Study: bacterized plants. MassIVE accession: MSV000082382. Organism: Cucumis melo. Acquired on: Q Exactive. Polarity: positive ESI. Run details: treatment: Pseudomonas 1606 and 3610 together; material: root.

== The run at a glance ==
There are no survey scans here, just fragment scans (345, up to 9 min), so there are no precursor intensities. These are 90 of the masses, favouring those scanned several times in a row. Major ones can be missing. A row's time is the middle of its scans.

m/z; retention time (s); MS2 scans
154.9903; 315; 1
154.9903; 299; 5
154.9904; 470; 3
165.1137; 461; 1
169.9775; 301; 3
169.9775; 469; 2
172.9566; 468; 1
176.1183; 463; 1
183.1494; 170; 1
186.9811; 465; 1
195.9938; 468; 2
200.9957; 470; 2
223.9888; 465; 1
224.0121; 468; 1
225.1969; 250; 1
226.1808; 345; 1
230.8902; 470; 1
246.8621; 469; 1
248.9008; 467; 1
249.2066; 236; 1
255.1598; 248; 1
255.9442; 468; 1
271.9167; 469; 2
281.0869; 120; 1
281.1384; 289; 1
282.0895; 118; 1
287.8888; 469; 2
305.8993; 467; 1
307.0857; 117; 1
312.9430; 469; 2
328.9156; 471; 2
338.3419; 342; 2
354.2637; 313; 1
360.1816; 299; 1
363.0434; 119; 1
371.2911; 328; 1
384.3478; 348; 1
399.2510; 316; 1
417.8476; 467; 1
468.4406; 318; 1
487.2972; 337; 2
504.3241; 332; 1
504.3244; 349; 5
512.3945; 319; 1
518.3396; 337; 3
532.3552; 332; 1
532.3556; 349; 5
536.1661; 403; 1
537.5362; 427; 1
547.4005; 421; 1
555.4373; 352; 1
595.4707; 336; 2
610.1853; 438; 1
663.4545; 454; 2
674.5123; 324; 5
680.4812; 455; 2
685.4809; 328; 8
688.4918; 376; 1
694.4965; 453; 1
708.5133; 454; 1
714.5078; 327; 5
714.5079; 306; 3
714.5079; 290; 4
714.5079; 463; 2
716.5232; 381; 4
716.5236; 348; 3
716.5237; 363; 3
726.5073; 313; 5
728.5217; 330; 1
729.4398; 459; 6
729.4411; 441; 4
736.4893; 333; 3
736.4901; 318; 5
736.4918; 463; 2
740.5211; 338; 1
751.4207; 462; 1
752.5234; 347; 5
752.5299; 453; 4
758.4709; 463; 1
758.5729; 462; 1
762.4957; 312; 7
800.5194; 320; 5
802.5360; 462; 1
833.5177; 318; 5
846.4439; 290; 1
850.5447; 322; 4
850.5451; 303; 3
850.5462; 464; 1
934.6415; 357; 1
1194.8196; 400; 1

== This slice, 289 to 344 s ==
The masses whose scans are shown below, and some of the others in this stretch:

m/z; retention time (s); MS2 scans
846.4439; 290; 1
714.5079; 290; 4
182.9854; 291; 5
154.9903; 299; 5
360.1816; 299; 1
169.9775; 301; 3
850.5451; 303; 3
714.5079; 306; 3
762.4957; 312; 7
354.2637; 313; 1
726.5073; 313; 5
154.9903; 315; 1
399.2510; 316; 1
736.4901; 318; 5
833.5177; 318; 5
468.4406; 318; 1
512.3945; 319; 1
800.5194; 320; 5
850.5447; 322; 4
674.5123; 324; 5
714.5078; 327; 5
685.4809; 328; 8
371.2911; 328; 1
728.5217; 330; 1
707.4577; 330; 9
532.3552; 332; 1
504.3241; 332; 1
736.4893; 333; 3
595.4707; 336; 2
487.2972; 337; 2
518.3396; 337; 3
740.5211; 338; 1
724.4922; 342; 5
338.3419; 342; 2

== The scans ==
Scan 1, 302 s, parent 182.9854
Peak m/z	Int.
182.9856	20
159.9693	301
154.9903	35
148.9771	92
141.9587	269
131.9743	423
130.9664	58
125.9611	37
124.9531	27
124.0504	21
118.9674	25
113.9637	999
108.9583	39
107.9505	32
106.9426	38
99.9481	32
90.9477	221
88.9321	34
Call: Likely iron adduct ion: FeC5H7N2O2+.

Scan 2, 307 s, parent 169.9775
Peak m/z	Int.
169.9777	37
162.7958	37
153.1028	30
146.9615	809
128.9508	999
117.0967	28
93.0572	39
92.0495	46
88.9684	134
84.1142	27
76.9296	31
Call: Likely inorganic or metal-containing ion.

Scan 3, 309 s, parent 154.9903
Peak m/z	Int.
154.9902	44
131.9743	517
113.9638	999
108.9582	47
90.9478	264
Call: Likely inorganic or metal-containing ion.

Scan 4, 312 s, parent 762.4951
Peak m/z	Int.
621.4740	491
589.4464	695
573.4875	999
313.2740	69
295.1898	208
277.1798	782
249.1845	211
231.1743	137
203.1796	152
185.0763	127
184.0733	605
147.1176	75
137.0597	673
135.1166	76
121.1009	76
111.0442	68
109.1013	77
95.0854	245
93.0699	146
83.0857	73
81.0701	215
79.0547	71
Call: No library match. No formula scored well. Losses from the precursor: C2H8NO4P to 621.4740. Low-mass fragments fit 147.1176 C11H15+, 135.1166 C10H15+, 121.1009 C9H13+, 111.0442 C6H7O2+, 109.1013 C8H13+, 95.0854 C7H11+, 93.0699 C7H9+, 83.0857 C6H11+, 81.0701 C6H9+, 79.0547 C6H7+.

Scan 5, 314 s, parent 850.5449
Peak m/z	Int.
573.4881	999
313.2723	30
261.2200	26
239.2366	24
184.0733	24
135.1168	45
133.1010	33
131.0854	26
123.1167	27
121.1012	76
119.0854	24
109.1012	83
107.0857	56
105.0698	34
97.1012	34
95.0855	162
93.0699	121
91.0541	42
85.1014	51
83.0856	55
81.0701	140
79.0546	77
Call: Level 3: PI 34:3 | C43H77O13P | [M+NH4]+. Only the total of carbons and double bonds is known.
Annotated peaks:
79.0546: C6H7+
81.0701: C6H9+
83.0856: C6H11+
85.1014: C6H13+
91.0541: C7H7+
93.0699: C7H9+
95.0855: C7H11+
107.0857: C8H11+
109.1012: C8H13+
121.1012: C9H13+
135.1168: C10H15+
573.4881: C37H65O4+

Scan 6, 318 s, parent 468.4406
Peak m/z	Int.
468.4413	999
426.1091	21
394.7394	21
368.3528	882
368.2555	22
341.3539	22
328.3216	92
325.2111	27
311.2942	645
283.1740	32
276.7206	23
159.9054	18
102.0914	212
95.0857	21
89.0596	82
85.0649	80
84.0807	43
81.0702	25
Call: [M+H]+ of C29H57NO3; a weak lead is CCCCCCCCCCCCCCCCCC(=O)OCCN1C(C)(C)CC(O)CC1(C)C or something close to it. Likely class: Fatty Acyls.
Annotated peaks:
84.0807: C5H10N+
85.0649: C5H9O+
102.0914: C5H12NO+
311.2942: C20H39O2+ (C9H19NO lost)
328.3216: C20H42NO2+ (C9H16O lost)
368.3528: C23H46NO2+ (C6H12O lost)
468.4413: C29H58NO3+ (precursor)

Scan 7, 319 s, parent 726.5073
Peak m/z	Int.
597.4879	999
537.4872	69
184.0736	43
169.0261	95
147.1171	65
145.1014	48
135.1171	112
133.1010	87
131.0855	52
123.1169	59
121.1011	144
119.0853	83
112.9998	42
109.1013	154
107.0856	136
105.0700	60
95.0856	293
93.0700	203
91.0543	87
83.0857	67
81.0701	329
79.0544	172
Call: [M+NH4]+ of C40H69O8P; a weak lead is CCC=CCC=CCC=CCCCCCCCC(=O)OC(COC(=O)CCCCCCCC=CCC=CCCCCC)COP(=O)(O)OC or something close to it. Likely class: Glycerophospholipids.
Annotated peaks:
79.0544: C6H7+
81.0701: C6H9+
83.0857: C6H11+
91.0543: C7H7+
93.0700: C7H9+
95.0856: C7H11+
105.0700: C8H9+
107.0856: C8H11+
109.1013: C8H13+
112.9998: CH6O4P+
119.0853: C9H11+
121.1011: C9H13+
123.1169: C9H15+
131.0855: C10H11+
133.1010: C10H13+
135.1171: C10H15+
145.1014: C11H13+
147.1171: C11H15+
169.0261: C4H10O5P+
184.0736: C5H15NO4P+
537.4872: C34H65O4+ (C6H8NO4P lost)

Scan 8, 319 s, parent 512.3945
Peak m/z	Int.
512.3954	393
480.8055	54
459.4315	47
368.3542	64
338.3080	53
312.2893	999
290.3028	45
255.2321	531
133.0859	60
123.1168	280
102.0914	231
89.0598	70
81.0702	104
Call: C29H54NO6+; most likely C29H53NO6 as [M+H]+. No structure assigned.
Annotated peaks:
81.0702: C6H9+
102.0914: C5H12NO+
123.1168: C9H15+
255.2321: C16H31O2+
312.2893: C19H38NO2+
368.3542: C23H46NO2+ (C6H8O4 lost)
512.3954: C29H54NO6+ (precursor)
Chance of each structure for C29H53NO6 [M+H]+:
CCCCCCCCCCCCCC(=O)OCCN1C(C)(C)CC(OC(=O)CCC(=O)O)CC1(C)C (in silico): 0.17
other: 0.83

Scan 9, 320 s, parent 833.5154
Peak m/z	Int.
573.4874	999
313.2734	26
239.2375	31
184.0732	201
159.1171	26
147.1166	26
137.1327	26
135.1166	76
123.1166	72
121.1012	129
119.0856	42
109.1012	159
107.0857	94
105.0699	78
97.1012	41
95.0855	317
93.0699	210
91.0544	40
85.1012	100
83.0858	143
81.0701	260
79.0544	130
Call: Comes out with scan 5, and together they fit one molecule, C43H77O13P, as [M+NH4]+ there and [M+H]+ here. Tentatively the lipid PI 34:3 (C43H77O13P, [M+H]+).
Annotated peaks:
79.0544: C6H7+
81.0701: C6H9+
83.0858: C6H11+
85.1012: C6H13+
91.0544: C7H7+
93.0699: C7H9+
95.0855: C7H11+
97.1012: C7H13+
105.0699: C8H9+
107.0857: C8H11+
109.1012: C8H13+
119.0856: C9H11+
121.1012: C9H13+
123.1166: C9H15+
135.1166: C10H15+
573.4874: C37H65O4+

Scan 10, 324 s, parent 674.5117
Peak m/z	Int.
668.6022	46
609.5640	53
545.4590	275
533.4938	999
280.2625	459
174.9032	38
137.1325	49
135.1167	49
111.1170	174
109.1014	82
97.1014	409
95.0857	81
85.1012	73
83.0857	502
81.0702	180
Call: C37H73NO7P+; most likely C37H72NO7P as [M+H]+. No structure assigned. Likely class: Glycerophospholipids. This scan alone may not settle the call.
Annotated peaks:
81.0702: C6H9+
83.0857: C6H11+
85.1012: C6H13+
95.0857: C7H11+
97.1014: C7H13+
109.1014: C8H13+
111.1170: C8H15+
135.1167: C10H15+
137.1325: C10H17+
280.2625: C18H34NO+
533.4938: C35H65O3+ (C2H8NO4P lost)
545.4590: C35H61O4+

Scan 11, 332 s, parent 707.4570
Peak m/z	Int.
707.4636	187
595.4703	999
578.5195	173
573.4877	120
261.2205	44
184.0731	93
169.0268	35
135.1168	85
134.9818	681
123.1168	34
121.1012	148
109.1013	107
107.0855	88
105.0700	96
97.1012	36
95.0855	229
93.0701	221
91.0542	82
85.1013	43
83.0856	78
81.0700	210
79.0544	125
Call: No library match. No formula scored well. Low-mass fragments fit 135.1168 C10H15+, 121.1012 C9H13+, 109.1013 C8H13+, 107.0855 C8H11+, 105.0700 C8H9+, 95.0855 C7H11+, 93.0701 C7H9+, 91.0542 C7H7+, 83.0856 C6H11+, 81.0700 C6H9+, 79.0544 C6H7+.

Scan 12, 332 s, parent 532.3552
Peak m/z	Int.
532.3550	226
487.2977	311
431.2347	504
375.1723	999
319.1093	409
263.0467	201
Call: Ion formula probably C31H48NO6+. What was isolated is the M+2 isotope of that ion.

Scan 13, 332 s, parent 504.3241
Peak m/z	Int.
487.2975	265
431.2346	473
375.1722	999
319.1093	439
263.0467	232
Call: Tentatively CC(C)(C)c1cc2c(c(C(C)(C)C)c1)OP(=O)(O)Oc1c(cc(C(C)(C)C)cc1C(C)(C)C)C2 (C29H43O4P, [M+NH4]+).
Annotated peaks:
263.0467: C13H12O4P+
319.1093: C17H20O4P+ (C12H27N lost)
375.1722: C21H28O4P+ (C8H19N lost)
431.2346: C25H36O4P+ (C4H11N lost)
487.2975: C29H44O4P+ (NH3 lost)
Chance of each structure for C29H43O4P [M+NH4]+:
CC(C)(C)c1cc2c(c(C(C)(C)C)c1)OP(=O)(O)Oc1c(cc(C(C)(C)C)cc1C(C)(C)C)C2: 0.63
other: 0.37

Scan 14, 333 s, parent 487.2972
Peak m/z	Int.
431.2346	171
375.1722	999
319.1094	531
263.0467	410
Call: Appears at about the same time as scan 13, and the two masses fit one molecule, C29H43O4P, as [M+NH4]+ there and [M+H]+ here. Tentatively CC(C)(C)c1cc2c(c(C(C)(C)C)c1)OP(=O)(O)Oc1c(cc(C(C)(C)C)cc1C(C)(C)C)C2 (C29H43O4P, [M+H]+). Likely class: Organic phosphoric acids and derivatives.
Annotated peaks:
263.0467: C13H12O4P+
319.1094: C17H20O4P+ (C12H24 lost)
375.1722: C21H28O4P+ (C8H16 lost)
431.2346: C25H36O4P+ (C4H8 lost)
Chance of each structure for C29H43O4P [M+H]+:
CC(C)(C)c1cc2c(c(C(C)(C)C)c1)OP(=O)(O)Oc1c(cc(C(C)(C)C)cc1C(C)(C)C)C2: 0.54
CC(C)(C)c1ccc2c(C(C)(C)C)c1Cc1c(C(C)(C)C)ccc(c1C(C)(C)C)OP(=O)(O)O2: 0.04
COP1(=O)Oc2c(cc(C(C)(C)C)cc2C(C)(C)C)-c2cc(C(C)(C)C)cc(C(C)(C)C)c2O1: 0.04
CC(C)(C)c1cc2c(c(C(C)(C)C)c1)Cc1c(cc(C(C)(C)C)cc1C(C)(C)C)OP(=O)(O)O2: 0.04
other: 0.34

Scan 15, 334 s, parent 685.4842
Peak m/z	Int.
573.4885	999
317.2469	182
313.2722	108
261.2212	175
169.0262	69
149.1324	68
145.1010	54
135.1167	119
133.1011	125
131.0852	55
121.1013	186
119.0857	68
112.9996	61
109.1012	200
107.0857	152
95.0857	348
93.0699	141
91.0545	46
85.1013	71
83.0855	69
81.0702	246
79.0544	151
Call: [M+H]+ of C38H69O8P; a weak lead is CCC=CCC=CCC=CCCCCCCCC(=O)OC(COC(=O)CCCCCCCCCCCCCCC)COP(=O)(O)OC or something close to it. Likely class: Glycerophospholipids.
Annotated peaks:
79.0544: C6H7+
81.0702: C6H9+
83.0855: C6H11+
85.1013: C6H13+
91.0545: C7H7+
93.0699: C7H9+
95.0857: C7H11+
107.0857: C8H11+
109.1012: C8H13+
112.9996: CH6O4P+
119.0857: C9H11+
121.1013: C9H13+
131.0852: C10H11+
133.1011: C10H13+
135.1167: C10H15+
145.1010: C11H13+
149.1324: C11H17+
169.0262: C4H10O5P+
261.2212: C18H29O+
317.2469: C21H33O2+
573.4885: C37H65O4+ (CH5O4P lost)

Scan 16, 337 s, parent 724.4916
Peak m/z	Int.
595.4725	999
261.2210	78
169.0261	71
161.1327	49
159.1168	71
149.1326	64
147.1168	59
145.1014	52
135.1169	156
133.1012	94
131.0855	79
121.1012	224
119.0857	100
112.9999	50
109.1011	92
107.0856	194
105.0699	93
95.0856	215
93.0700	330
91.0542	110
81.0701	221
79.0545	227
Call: Ion formula probably C38H72NNaO8P+. This ion alone may not settle the call.
Annotated peaks:
79.0545: C6H7+
81.0701: C6H9+
91.0542: C7H7+
93.0700: C7H9+
95.0856: C7H11+
105.0699: C8H9+
107.0856: C8H11+
109.1011: C8H13+
119.0857: C9H11+
121.1012: C9H13+
131.0855: C10H11+
133.1012: C10H13+
135.1169: C10H15+
145.1014: C11H13+
147.1168: C11H15+
149.1326: C11H17+
159.1168: C12H15+
161.1327: C12H17+
261.2210: C18H29O+

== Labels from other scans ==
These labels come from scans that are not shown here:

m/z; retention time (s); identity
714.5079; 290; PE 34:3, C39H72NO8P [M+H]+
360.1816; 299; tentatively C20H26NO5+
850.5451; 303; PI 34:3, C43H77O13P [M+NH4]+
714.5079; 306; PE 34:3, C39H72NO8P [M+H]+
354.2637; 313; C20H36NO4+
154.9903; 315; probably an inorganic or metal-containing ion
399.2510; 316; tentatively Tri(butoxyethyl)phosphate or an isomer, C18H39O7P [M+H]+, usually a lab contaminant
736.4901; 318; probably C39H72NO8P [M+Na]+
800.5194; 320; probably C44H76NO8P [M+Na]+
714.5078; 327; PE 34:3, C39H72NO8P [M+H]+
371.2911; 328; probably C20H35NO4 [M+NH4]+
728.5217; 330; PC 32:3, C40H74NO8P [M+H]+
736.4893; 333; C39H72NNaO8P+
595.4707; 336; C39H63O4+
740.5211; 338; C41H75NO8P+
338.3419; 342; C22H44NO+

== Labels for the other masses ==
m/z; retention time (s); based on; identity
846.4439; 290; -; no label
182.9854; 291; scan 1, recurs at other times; probably an iron adduct ion (perhaps background, or a peak's tail)
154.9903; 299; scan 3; probably an inorganic or metal-containing ion
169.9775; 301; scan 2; probably an inorganic or metal-containing ion
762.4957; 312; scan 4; no label
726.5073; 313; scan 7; tentatively CCC=CCC=CCC=CCCCCCCCC(=O)OC(COC(=O)CCCCCCCC=CCC=CCCCCC)COP(=O)(O)OC or an isomer, C40H69O8P [M+NH4]+
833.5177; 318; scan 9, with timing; probably [M+H]+ of the molecule that gives 850.5447 (PI 34:3)
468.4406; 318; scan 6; tentatively CCCCCCCCCCCCCCCCCC(=O)OCCN1C(C)(C)CC(O)CC1(C)C or an isomer, C29H57NO3 [M+H]+, usually a lab contaminant
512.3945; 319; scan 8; probably C29H53NO6 [M+H]+
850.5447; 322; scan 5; PI 34:3, C43H77O13P [M+NH4]+
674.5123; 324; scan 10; probably C37H72NO7P [M+H]+
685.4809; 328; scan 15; tentatively CCC=CCC=CCC=CCCCCCCCC(=O)OC(COC(=O)CCCCCCCCCCCCCCC)COP(=O)(O)OC or an isomer, C38H69O8P [M+H]+
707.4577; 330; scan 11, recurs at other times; no label (perhaps background, or a peak's tail)
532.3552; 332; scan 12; perhaps an isotope peak of C31H48NO6+
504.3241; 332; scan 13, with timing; probably [M+NH4]+ of the molecule that gives 487.2972 (C29H43O4P), usually a lab contaminant
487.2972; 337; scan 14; tentatively CC(C)(C)c1cc2c(c(C(C)(C)C)c1)OP(=O)(O)Oc1c(cc(C(C)(C)C)cc1C(C)(C)C)C2, C29H43O4P [M+H]+, usually a lab contaminant
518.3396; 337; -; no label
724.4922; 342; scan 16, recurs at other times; tentatively C38H72NNaO8P+ (perhaps background, or a peak's tail)

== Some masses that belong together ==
- At 322 s, 2 masses probably come from one molecule, PI 34:3 (C43H77O13P): 850.5447 [M+NH4]+ and 833.5177 [M+H]+.
- At 337 s, 2 masses probably come from one molecule, tentatively CC(C)(C)c1cc2c(c(C(C)(C)C)c1)OP(=O)(O)Oc1c(cc(C(C)(C)C)cc1C(C)(C)C)C2 (C29H43O4P), usually a lab contaminant: 487.2972 [M+H]+ and 504.3241 [M+NH4]+.